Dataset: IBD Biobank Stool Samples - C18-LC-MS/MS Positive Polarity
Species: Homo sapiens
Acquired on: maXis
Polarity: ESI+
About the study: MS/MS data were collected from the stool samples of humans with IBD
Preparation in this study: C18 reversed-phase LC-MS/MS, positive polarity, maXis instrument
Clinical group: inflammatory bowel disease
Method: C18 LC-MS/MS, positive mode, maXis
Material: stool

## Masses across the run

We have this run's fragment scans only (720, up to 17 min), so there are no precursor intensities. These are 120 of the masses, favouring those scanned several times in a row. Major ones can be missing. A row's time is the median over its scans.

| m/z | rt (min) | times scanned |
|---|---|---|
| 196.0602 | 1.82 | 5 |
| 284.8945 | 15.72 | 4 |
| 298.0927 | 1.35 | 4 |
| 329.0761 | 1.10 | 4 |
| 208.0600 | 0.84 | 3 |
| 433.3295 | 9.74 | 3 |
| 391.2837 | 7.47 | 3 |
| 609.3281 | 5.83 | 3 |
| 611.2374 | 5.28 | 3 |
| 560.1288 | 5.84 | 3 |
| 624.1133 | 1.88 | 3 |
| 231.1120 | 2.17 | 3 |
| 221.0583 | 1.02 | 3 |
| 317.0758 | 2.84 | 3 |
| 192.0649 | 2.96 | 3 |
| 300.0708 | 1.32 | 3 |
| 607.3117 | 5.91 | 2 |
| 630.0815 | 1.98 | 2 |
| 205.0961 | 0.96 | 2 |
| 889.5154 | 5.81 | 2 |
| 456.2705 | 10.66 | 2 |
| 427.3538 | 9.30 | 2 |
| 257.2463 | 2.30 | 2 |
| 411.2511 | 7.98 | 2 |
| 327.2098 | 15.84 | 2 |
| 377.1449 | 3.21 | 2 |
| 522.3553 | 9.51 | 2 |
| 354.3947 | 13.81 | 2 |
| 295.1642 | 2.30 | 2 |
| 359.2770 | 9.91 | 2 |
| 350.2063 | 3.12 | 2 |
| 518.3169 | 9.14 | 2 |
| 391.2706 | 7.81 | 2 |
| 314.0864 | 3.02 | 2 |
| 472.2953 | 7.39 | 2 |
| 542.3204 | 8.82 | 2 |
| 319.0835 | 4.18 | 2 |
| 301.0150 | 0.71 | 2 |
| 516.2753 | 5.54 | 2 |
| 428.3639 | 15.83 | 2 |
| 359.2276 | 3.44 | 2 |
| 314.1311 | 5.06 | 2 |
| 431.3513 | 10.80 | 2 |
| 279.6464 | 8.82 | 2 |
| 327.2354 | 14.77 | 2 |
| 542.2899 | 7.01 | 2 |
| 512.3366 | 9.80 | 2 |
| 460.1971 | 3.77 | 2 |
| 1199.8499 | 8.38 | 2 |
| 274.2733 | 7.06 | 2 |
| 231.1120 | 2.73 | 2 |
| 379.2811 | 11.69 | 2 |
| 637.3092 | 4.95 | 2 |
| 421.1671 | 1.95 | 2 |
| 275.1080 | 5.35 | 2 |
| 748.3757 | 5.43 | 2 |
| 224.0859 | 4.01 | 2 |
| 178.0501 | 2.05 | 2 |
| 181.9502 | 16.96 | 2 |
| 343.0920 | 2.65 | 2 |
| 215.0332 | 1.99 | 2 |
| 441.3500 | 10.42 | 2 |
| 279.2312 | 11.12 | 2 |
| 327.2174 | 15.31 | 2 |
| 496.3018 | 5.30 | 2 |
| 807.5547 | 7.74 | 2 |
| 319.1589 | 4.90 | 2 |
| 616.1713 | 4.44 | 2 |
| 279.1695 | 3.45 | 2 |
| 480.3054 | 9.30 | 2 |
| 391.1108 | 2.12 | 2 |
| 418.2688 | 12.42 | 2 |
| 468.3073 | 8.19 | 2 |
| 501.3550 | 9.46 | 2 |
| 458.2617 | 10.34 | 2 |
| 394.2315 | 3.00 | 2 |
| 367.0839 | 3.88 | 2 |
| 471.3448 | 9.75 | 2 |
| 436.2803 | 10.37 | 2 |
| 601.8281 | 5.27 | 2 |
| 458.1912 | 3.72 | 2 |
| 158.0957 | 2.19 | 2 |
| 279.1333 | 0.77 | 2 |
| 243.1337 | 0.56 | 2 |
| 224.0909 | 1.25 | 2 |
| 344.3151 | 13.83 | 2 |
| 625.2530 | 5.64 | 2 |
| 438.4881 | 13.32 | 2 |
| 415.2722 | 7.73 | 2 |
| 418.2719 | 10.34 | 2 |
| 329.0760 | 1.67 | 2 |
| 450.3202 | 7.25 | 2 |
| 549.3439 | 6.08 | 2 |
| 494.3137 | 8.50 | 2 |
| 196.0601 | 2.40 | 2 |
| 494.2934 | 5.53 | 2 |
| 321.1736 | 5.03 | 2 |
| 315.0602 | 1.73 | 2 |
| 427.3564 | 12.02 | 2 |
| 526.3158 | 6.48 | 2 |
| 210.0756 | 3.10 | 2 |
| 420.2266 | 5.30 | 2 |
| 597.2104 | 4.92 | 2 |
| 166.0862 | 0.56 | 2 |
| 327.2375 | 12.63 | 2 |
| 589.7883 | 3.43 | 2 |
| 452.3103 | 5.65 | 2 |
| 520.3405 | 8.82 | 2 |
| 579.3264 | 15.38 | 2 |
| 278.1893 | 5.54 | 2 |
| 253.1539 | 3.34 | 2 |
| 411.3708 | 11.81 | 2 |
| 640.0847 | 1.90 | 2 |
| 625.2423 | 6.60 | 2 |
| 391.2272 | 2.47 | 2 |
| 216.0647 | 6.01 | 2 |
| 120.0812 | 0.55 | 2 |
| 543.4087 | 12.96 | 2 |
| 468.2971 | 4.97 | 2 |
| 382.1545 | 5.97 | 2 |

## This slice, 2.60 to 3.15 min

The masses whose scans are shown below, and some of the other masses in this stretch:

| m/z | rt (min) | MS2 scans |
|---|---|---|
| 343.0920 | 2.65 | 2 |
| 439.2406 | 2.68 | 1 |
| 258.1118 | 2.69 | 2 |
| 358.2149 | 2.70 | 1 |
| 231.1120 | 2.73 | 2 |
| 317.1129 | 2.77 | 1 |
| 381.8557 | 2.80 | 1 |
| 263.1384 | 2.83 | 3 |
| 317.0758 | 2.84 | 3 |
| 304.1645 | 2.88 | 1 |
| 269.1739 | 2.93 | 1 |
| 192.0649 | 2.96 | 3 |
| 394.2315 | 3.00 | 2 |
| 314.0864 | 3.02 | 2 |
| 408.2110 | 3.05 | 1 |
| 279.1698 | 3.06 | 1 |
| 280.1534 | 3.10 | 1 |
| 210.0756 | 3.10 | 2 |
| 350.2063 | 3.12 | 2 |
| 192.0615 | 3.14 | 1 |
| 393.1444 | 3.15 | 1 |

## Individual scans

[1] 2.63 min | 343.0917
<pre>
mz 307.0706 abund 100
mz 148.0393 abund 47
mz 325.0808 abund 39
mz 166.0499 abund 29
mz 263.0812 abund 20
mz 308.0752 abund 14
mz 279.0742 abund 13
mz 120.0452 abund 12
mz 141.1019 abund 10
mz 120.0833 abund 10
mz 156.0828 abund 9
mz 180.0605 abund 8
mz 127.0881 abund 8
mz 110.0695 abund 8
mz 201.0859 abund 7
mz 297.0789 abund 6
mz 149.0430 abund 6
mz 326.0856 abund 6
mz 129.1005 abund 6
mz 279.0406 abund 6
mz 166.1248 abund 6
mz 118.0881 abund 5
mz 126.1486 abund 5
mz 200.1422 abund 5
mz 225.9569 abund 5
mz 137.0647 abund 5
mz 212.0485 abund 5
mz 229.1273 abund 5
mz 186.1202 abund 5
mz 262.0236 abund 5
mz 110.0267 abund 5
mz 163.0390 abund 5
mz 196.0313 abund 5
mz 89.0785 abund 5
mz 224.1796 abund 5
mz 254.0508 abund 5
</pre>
Ion formula probably C17H15N2O6+. (p = 0.53).
Peaks:
  325.0808 C17H13N2O5+
  307.0706 C17H11N2O4+
  279.0742 C16H11N2O3+
  263.0812 C16H11N2O2+
  166.0499 C8H8NO3+
  163.0390 C9H7O3+
  148.0393 C8H6NO2+

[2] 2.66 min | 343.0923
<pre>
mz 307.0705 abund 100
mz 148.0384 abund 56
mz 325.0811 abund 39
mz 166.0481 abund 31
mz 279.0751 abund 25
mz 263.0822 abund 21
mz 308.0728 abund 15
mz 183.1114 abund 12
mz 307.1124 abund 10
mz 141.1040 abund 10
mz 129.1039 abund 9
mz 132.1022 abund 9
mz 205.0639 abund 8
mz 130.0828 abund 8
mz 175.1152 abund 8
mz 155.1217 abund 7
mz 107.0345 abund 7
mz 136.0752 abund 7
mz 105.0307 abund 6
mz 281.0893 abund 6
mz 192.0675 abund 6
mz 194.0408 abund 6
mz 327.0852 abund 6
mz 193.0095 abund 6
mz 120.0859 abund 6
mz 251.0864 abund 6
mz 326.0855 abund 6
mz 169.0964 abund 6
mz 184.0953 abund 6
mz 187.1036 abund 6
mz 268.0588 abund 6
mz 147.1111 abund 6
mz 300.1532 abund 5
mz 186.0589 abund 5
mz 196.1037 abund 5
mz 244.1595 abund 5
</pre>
Ion formula probably C17H15N2O6+. (p = 0.53).
Peaks:
  325.0811 C17H13N2O5+
  307.0705 C17H11N2O4+
  281.0893 C16H13N2O3+
  279.0751 C16H11N2O3+
  268.0588 C15H10NO4+
  263.0822 C16H11N2O2+
  205.0639 C15H9O+
  166.0481 C8H8NO3+
  148.0384 C8H6NO2+
  136.0752 C8H10NO+
  107.0345 C3H7O4+

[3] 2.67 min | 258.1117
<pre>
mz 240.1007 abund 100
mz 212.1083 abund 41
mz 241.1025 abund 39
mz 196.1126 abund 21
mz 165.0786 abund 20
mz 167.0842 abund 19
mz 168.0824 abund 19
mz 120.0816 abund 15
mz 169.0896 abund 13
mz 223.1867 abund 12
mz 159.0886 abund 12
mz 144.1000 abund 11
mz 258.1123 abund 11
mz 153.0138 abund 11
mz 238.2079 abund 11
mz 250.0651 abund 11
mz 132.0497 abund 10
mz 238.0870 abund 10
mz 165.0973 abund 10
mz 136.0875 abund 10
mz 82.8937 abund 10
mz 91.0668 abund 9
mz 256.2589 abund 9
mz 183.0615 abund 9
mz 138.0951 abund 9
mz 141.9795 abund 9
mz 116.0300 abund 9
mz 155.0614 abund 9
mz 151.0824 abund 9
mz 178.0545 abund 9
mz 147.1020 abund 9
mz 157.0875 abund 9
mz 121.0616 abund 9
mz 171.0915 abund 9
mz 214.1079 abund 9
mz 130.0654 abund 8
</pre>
Likely formula C15H15NO3 ([M+H]+, ion C15H16NO3+).

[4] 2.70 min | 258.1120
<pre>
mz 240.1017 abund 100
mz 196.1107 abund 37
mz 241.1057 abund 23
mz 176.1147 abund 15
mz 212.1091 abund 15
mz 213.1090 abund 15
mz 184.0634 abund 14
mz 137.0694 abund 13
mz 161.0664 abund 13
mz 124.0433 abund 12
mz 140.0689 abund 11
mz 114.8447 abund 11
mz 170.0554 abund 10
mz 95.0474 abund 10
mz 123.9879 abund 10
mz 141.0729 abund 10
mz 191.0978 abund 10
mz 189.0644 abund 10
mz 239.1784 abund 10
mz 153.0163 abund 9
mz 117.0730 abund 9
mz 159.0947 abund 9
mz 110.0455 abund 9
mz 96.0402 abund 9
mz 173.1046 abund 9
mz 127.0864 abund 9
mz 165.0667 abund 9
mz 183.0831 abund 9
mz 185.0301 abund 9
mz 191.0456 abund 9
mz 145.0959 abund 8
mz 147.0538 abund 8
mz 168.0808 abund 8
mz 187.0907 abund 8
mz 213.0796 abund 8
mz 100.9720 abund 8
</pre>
Likely formula C15H15NO3 ([M+H]+, ion C15H16NO3+).

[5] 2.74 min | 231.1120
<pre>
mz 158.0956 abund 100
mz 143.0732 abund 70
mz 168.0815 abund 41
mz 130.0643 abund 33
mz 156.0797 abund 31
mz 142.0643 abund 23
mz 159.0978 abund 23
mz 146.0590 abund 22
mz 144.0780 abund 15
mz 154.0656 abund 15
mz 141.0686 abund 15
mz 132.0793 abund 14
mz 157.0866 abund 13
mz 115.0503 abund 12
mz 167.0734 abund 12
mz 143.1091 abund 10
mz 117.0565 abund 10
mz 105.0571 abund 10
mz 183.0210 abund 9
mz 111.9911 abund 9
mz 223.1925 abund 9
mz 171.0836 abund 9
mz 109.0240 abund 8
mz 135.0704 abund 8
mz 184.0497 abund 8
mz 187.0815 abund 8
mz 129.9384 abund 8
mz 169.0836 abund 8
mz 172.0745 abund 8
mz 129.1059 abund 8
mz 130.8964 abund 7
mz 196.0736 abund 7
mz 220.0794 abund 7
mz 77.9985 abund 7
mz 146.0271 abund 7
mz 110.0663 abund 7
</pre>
[M+H]+ of C13H14N2O2; best candidate, uncertain: Tetrahydroharman-3-carboxylic acid, CC1NC(C(=O)O)Cc2c1[nH]c1ccccc21. (p = 0.69). Likely class: Harmala alkaloids.
Peaks:
  196.0736 C13H10NO+
  172.0745 C11H10NO+
  167.0734 C12H9N+•
  158.0956 C11H12N+
  156.0797 C11H10N+
  154.0656 C11H8N+
  146.0590 C9H8NO+
  143.0732 C10H9N+•
  142.0643 C10H8N+
  141.0686 C11H9+
  132.0793 C9H10N+
  130.0643 C9H8N+
  115.0503 C4H7N2O2+
Possible structures for C13H14N2O2 [M+H]+ (probability):
  Tetrahydroharman-3-carboxylic acid, CC1NC(C(=O)O)Cc2c1[nH]c1ccccc21 69%
  CC1c2c([nH]c3ccccc23)CNC1C(=O)O 4%
  not listed 27%

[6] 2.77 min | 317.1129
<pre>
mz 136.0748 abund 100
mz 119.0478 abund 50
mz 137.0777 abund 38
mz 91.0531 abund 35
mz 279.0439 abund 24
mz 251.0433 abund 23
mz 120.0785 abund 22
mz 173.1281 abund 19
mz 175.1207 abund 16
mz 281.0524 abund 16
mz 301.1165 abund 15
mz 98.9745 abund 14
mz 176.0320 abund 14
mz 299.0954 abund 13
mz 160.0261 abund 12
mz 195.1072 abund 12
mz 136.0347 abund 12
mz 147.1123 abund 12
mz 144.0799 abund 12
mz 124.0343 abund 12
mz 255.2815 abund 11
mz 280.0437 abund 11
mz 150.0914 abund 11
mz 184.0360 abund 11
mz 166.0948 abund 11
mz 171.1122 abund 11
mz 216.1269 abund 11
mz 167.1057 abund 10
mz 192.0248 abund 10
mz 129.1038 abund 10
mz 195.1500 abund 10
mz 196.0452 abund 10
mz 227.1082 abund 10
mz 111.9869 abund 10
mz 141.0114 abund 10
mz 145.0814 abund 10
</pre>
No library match. No formula scored well. By mass alone: 150.0914 C9H12NO+, 144.0799 C10H10N+.

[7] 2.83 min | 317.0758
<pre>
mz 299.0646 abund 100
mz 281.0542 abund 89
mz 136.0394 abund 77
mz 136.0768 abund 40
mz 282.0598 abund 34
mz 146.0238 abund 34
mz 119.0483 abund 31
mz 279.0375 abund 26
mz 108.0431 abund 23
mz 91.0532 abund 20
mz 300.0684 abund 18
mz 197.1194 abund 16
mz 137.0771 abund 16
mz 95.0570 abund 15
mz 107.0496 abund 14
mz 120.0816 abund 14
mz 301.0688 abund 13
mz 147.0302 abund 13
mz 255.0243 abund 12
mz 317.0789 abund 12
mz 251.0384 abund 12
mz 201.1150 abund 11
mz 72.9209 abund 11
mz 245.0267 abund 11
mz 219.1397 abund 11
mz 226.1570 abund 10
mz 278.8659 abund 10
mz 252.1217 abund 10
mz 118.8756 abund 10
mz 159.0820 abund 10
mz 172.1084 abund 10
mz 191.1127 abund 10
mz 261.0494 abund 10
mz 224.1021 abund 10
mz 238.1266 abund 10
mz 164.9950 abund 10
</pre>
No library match. No formula scored well. Neutral losses: H2O to 299.0646, 2 H2O to 281.0542. By mass alone: 107.0496 C7H7O+.

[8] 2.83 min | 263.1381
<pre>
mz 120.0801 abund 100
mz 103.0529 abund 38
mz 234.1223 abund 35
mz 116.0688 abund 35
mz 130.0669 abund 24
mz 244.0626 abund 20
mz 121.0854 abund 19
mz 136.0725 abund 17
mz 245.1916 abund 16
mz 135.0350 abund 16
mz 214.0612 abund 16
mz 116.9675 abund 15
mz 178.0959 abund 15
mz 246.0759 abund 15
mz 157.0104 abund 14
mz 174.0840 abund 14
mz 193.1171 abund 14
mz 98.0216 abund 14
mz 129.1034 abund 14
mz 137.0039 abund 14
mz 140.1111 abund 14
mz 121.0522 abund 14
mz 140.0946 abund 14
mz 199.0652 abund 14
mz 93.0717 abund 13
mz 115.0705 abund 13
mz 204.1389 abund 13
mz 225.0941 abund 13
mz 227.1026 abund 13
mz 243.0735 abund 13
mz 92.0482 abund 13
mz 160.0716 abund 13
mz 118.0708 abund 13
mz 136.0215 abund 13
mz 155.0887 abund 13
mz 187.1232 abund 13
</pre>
Likely formula C14H18N2O3 ([M+H]+, ion C14H19N2O3+). Some main peaks are unassigned, so the spectrum may be mixed.

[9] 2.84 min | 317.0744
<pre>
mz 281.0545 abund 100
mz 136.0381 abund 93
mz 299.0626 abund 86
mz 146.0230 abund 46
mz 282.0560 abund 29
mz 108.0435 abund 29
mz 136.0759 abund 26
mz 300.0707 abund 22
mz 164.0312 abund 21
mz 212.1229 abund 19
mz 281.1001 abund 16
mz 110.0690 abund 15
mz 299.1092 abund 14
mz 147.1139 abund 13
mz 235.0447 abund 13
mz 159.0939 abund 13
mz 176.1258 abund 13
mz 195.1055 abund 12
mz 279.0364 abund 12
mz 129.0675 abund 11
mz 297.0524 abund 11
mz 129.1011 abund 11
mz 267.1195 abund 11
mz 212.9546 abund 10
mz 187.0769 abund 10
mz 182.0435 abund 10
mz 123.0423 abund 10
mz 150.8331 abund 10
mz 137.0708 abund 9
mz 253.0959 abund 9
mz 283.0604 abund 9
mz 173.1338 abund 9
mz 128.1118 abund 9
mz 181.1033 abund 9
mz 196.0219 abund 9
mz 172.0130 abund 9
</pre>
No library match. No formula scored well. Neutral losses: H2O to 299.0626, 2 H2O to 281.0545. By mass alone: 136.0759 C8H10NO+. Commonly read as 136.0759 (tyrosine immonium), though other structures fit.

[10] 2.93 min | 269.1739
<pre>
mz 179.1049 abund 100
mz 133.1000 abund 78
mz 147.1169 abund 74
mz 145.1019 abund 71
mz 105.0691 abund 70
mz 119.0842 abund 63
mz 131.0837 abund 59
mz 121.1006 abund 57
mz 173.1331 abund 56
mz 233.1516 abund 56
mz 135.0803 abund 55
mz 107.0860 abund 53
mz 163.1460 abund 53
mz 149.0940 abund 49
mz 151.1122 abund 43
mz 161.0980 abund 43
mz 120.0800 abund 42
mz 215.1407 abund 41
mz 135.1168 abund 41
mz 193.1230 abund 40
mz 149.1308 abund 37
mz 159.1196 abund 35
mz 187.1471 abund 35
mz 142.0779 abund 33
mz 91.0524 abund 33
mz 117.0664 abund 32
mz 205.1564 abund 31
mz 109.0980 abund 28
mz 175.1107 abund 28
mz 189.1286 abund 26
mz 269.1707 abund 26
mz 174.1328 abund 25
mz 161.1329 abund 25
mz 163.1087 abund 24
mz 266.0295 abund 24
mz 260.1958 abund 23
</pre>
Level 4: C15H24O4 | [M+H]+.
Peaks:
  269.1707 C15H25O4+ (precursor)
  233.1516 C15H21O2+
  215.1407 C15H19O+
  205.1564 C14H21O+
  193.1230 C12H17O2+
  187.1471 C14H19+
  179.1049 C11H15O2+
  175.1107 C12H15O+
  161.1329 C12H17+
  151.1122 C10H15O+
  149.1308 C11H17+
  147.1169 C11H15+
  142.0779 C11H10+•
  135.1168 C10H15+
  135.0803 C9H11O+
  133.1000 C10H13+
  121.1006 C9H13+
  119.0842 C9H11+
  107.0860 C8H11+
  105.0691 C8H9+

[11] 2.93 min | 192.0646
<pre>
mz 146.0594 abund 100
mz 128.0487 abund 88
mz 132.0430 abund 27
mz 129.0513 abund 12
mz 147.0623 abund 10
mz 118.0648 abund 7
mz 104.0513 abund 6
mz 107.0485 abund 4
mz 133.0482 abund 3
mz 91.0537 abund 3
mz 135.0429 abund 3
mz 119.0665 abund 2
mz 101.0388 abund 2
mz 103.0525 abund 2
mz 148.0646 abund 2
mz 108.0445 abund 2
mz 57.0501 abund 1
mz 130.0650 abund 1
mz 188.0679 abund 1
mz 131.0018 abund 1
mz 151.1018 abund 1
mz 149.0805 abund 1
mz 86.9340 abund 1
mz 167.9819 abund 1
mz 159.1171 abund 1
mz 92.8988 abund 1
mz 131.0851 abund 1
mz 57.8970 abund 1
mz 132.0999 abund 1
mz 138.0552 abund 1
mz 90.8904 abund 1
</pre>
[M+H]+ of (2-oxo-2,3-dihydro-1H-indol-3-yl)acetic acid (C10H9NO3); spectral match. O=C(O)CC1C(O)=Nc2ccccc21.
Peaks:
  146.0594 C9H8NO+
  132.0430 C8H6NO+ (*C1C(O)=Nc2ccccc21)
  128.0487 C9H6N+
  118.0648 C8H8N+
  101.0388 C8H5+
  91.0537 C7H7+ benzyl/tropylium

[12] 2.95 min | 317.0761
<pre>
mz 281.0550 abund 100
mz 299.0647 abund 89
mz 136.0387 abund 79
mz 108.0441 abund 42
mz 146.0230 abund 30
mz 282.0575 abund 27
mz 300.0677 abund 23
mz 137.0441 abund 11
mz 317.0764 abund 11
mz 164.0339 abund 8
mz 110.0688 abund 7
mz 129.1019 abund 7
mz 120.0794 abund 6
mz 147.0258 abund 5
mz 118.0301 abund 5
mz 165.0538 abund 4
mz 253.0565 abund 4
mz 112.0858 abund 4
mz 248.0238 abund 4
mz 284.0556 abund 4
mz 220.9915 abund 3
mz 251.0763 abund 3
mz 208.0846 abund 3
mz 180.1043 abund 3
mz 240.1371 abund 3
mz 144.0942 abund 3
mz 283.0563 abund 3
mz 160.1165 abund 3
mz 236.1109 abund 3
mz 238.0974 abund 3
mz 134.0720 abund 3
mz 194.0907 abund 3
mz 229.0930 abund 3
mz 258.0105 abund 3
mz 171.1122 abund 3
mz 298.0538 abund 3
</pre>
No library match. No formula scored well. Neutral losses: H2O to 299.0647, 2 H2O to 281.0550.

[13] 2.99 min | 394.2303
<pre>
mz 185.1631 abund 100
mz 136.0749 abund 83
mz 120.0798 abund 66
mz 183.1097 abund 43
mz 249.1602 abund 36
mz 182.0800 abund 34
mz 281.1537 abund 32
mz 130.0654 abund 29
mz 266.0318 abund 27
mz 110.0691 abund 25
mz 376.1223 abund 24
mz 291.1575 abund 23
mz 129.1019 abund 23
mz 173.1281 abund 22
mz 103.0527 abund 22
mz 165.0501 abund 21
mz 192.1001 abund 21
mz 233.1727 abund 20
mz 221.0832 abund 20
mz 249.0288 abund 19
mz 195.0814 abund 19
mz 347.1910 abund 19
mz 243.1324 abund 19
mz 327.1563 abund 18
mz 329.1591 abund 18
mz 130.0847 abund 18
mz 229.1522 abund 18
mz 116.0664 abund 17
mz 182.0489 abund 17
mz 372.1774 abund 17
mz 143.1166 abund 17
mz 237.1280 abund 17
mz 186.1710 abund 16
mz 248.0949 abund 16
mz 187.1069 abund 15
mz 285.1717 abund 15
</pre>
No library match. No formula scored well. By mass alone: 130.0654 C9H8N+, 120.0798 C8H10N+. Commonly read as 130.0654 (indole methylene), 120.0798 (phenylalanine immonium), though other structures fit.

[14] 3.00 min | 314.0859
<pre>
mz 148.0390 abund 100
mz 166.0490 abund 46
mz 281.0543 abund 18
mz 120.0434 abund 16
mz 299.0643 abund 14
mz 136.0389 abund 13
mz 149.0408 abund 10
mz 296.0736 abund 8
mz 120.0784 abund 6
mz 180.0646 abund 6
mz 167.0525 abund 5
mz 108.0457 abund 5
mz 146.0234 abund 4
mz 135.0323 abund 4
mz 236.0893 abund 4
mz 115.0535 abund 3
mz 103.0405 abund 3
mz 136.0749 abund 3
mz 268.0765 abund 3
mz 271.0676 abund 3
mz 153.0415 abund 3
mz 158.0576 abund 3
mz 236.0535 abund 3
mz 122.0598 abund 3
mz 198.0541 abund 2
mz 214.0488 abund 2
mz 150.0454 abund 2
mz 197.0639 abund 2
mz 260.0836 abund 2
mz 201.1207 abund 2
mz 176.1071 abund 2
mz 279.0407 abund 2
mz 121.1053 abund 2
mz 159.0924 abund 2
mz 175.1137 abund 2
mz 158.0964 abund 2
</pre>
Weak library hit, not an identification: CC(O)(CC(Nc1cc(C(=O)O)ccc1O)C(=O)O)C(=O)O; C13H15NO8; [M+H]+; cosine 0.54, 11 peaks. Formula candidates: C14H20NO3S2+, score 0.19.

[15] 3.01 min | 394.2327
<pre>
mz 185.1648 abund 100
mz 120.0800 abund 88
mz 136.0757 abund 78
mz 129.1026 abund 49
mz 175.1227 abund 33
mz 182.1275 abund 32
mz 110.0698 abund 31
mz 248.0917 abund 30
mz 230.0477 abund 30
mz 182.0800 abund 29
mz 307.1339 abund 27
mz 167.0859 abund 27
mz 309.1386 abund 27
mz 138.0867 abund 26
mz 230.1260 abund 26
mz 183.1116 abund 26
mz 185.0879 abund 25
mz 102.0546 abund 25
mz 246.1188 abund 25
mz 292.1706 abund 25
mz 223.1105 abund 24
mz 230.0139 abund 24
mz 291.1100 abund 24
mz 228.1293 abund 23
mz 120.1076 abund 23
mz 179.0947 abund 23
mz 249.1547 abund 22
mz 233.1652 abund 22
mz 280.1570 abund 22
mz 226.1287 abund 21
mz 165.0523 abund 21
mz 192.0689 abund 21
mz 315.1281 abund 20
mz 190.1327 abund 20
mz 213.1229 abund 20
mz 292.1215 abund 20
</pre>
Ion formula probably C20H32N3O5+. (p = 0.55).
Peaks:
  291.1100 C15H17NO5+•
  280.1570 C18H20N2O+•
  248.0917 C13H14NO4+
  233.1652 C14H21N2O+
  226.1287 C11H18N2O3+•
  213.1229 C10H17N2O3+
  192.0689 C13H8N2+•
  190.1327 C11H16N3+
  185.1648 C10H21N2O+
  183.1116 C9H15N2O2+
  182.1275 C9H16N3O+
  182.0800 C9H12NO3+
  179.0947 C10H13NO2+•
  175.1227 C11H15N2+
  167.0859 C13H11+
  165.0523 C7H7N3O2+•
  138.0867 C3H12N3O3+
  136.0757 C8H10NO+
  129.1026 C6H13N2O+
  120.0800 C8H10N+
  110.0698 C5H8N3+
  102.0546 C4H8NO2+
Possible structures for C20H31N3O5 [M+H]+ (probability):
  Ile-Val-Tyr, CCC(C)C(N)C(=O)NC(C(=O)NC(Cc1ccc(O)cc1)C(=O)O)C(C)C 22%
  Val-Ile-Tyr, CCC(C)C(NC(=O)C(N)C(C)C)C(=O)NC(Cc1ccc(O)cc1)C(=O)O 6%
  Leu-Val-Tyr, CC(C)CC(N)C(=O)NC(C(=O)NC(Cc1ccc(O)cc1)C(=O)O)C(C)C 4%
  Val-Leu-Tyr, CC(C)CC(NC(=O)C(N)C(C)C)C(=O)NC(Cc1ccc(O)cc1)C(=O)O 3%
  not listed 65%

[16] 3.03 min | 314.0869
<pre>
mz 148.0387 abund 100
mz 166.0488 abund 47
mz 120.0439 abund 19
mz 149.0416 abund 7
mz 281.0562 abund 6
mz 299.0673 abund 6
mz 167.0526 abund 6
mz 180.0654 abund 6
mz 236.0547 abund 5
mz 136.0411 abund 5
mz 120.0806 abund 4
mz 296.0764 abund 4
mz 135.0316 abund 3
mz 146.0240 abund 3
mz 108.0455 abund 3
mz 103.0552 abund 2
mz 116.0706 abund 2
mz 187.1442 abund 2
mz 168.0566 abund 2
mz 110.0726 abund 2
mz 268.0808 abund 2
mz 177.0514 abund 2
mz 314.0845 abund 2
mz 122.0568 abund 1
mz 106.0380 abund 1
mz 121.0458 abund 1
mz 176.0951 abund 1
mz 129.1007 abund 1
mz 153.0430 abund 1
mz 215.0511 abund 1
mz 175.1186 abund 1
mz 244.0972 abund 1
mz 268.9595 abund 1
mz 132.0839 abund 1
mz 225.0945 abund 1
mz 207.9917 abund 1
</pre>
Likely formula C13H15NO8 ([M+H]+, ion C13H16NO8+). (p = 0.96).
Peaks:
  314.0845 C13H16NO8+ (precursor)
  296.0764 C13H14NO7+
  236.0547 C11H10NO5+
  180.0654 C9H10NO3+
  166.0488 C8H8NO3+
  148.0387 C8H6NO2+
  120.0806 C8H10N+
  120.0439 C7H6NO+

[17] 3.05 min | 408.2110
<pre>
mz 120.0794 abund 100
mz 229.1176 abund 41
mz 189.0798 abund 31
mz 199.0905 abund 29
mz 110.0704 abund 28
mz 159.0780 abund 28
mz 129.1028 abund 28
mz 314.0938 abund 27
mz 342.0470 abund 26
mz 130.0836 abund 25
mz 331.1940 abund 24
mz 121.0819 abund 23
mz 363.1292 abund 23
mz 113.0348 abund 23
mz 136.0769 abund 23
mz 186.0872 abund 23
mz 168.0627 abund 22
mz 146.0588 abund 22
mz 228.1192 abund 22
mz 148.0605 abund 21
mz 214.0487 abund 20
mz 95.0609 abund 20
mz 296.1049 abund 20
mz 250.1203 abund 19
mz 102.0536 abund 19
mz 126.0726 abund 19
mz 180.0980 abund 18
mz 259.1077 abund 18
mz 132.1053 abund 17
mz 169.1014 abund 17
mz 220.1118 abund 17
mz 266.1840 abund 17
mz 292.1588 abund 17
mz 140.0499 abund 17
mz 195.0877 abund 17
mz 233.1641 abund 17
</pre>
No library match. No formula scored well. By mass alone: 169.1014 C13H13+, 129.1028 C6H13N2O+, 102.0536 C4H8NO2+, 95.0609 C5H7N2+.

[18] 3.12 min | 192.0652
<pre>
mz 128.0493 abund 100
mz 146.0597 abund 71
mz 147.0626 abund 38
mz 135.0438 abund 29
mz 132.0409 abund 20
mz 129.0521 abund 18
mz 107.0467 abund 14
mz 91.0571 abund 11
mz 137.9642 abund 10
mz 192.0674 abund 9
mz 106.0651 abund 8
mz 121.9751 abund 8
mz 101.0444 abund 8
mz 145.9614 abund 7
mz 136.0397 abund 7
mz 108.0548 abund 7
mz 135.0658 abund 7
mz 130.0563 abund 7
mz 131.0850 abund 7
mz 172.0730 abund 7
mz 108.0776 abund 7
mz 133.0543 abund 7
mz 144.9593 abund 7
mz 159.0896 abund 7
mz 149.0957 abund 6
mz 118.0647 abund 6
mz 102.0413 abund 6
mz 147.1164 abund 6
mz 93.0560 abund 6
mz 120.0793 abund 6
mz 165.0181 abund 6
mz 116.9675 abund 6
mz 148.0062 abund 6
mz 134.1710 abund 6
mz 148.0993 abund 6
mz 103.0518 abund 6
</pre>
Likely formula C10H9NO3 ([M+H]+, ion C10H10NO3+). (p = 0.90).
Peaks:
  146.0597 C9H8NO+
  136.0397 C7H6NO2+
  135.0438 C8H7O2+
  128.0493 C9H6N+
  120.0793 C8H10N+
  118.0647 C8H8N+
  106.0651 C7H8N+
Possible structures for C10H9NO3 [M+H]+ (probability):
  (2-oxo-2,3-dihydro-1H-indol-3-yl)acetic acid, O=C(O)CC1C(O)=Nc2ccccc21 26%
  not listed 74%

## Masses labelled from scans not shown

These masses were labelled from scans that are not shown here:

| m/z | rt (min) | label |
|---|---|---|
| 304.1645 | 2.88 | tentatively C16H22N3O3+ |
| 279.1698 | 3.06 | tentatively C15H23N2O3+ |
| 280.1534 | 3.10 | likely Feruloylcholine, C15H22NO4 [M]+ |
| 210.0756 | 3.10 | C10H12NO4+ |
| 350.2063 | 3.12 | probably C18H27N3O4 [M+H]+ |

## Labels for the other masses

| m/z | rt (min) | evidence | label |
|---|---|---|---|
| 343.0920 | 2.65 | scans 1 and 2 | tentatively C17H15N2O6+ |
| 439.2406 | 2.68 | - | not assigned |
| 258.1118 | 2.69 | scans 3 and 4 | probably C15H15NO3 [M+H]+ |
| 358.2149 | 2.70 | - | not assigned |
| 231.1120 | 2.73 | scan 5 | tentatively Tetrahydroharman-3-carboxylic acid, C13H14N2O2 [M+H]+ |
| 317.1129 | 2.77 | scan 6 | not assigned |
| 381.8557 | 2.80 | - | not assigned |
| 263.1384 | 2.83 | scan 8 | probably C14H18N2O3 [M+H]+ (the spectrum may be mixed) |
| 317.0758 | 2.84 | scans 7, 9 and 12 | not assigned |
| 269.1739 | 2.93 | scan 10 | probably C15H24O4 [M+H]+ |
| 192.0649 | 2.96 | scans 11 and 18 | putatively (2-oxo-2,3-dihydro-1H-indol-3-yl)acetic acid, C10H9NO3 [M+H]+ |
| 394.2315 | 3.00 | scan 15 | tentatively C20H32N3O5+ |
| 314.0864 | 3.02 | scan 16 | probably C13H15NO8 [M+H]+ |
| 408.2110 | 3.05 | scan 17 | not assigned |
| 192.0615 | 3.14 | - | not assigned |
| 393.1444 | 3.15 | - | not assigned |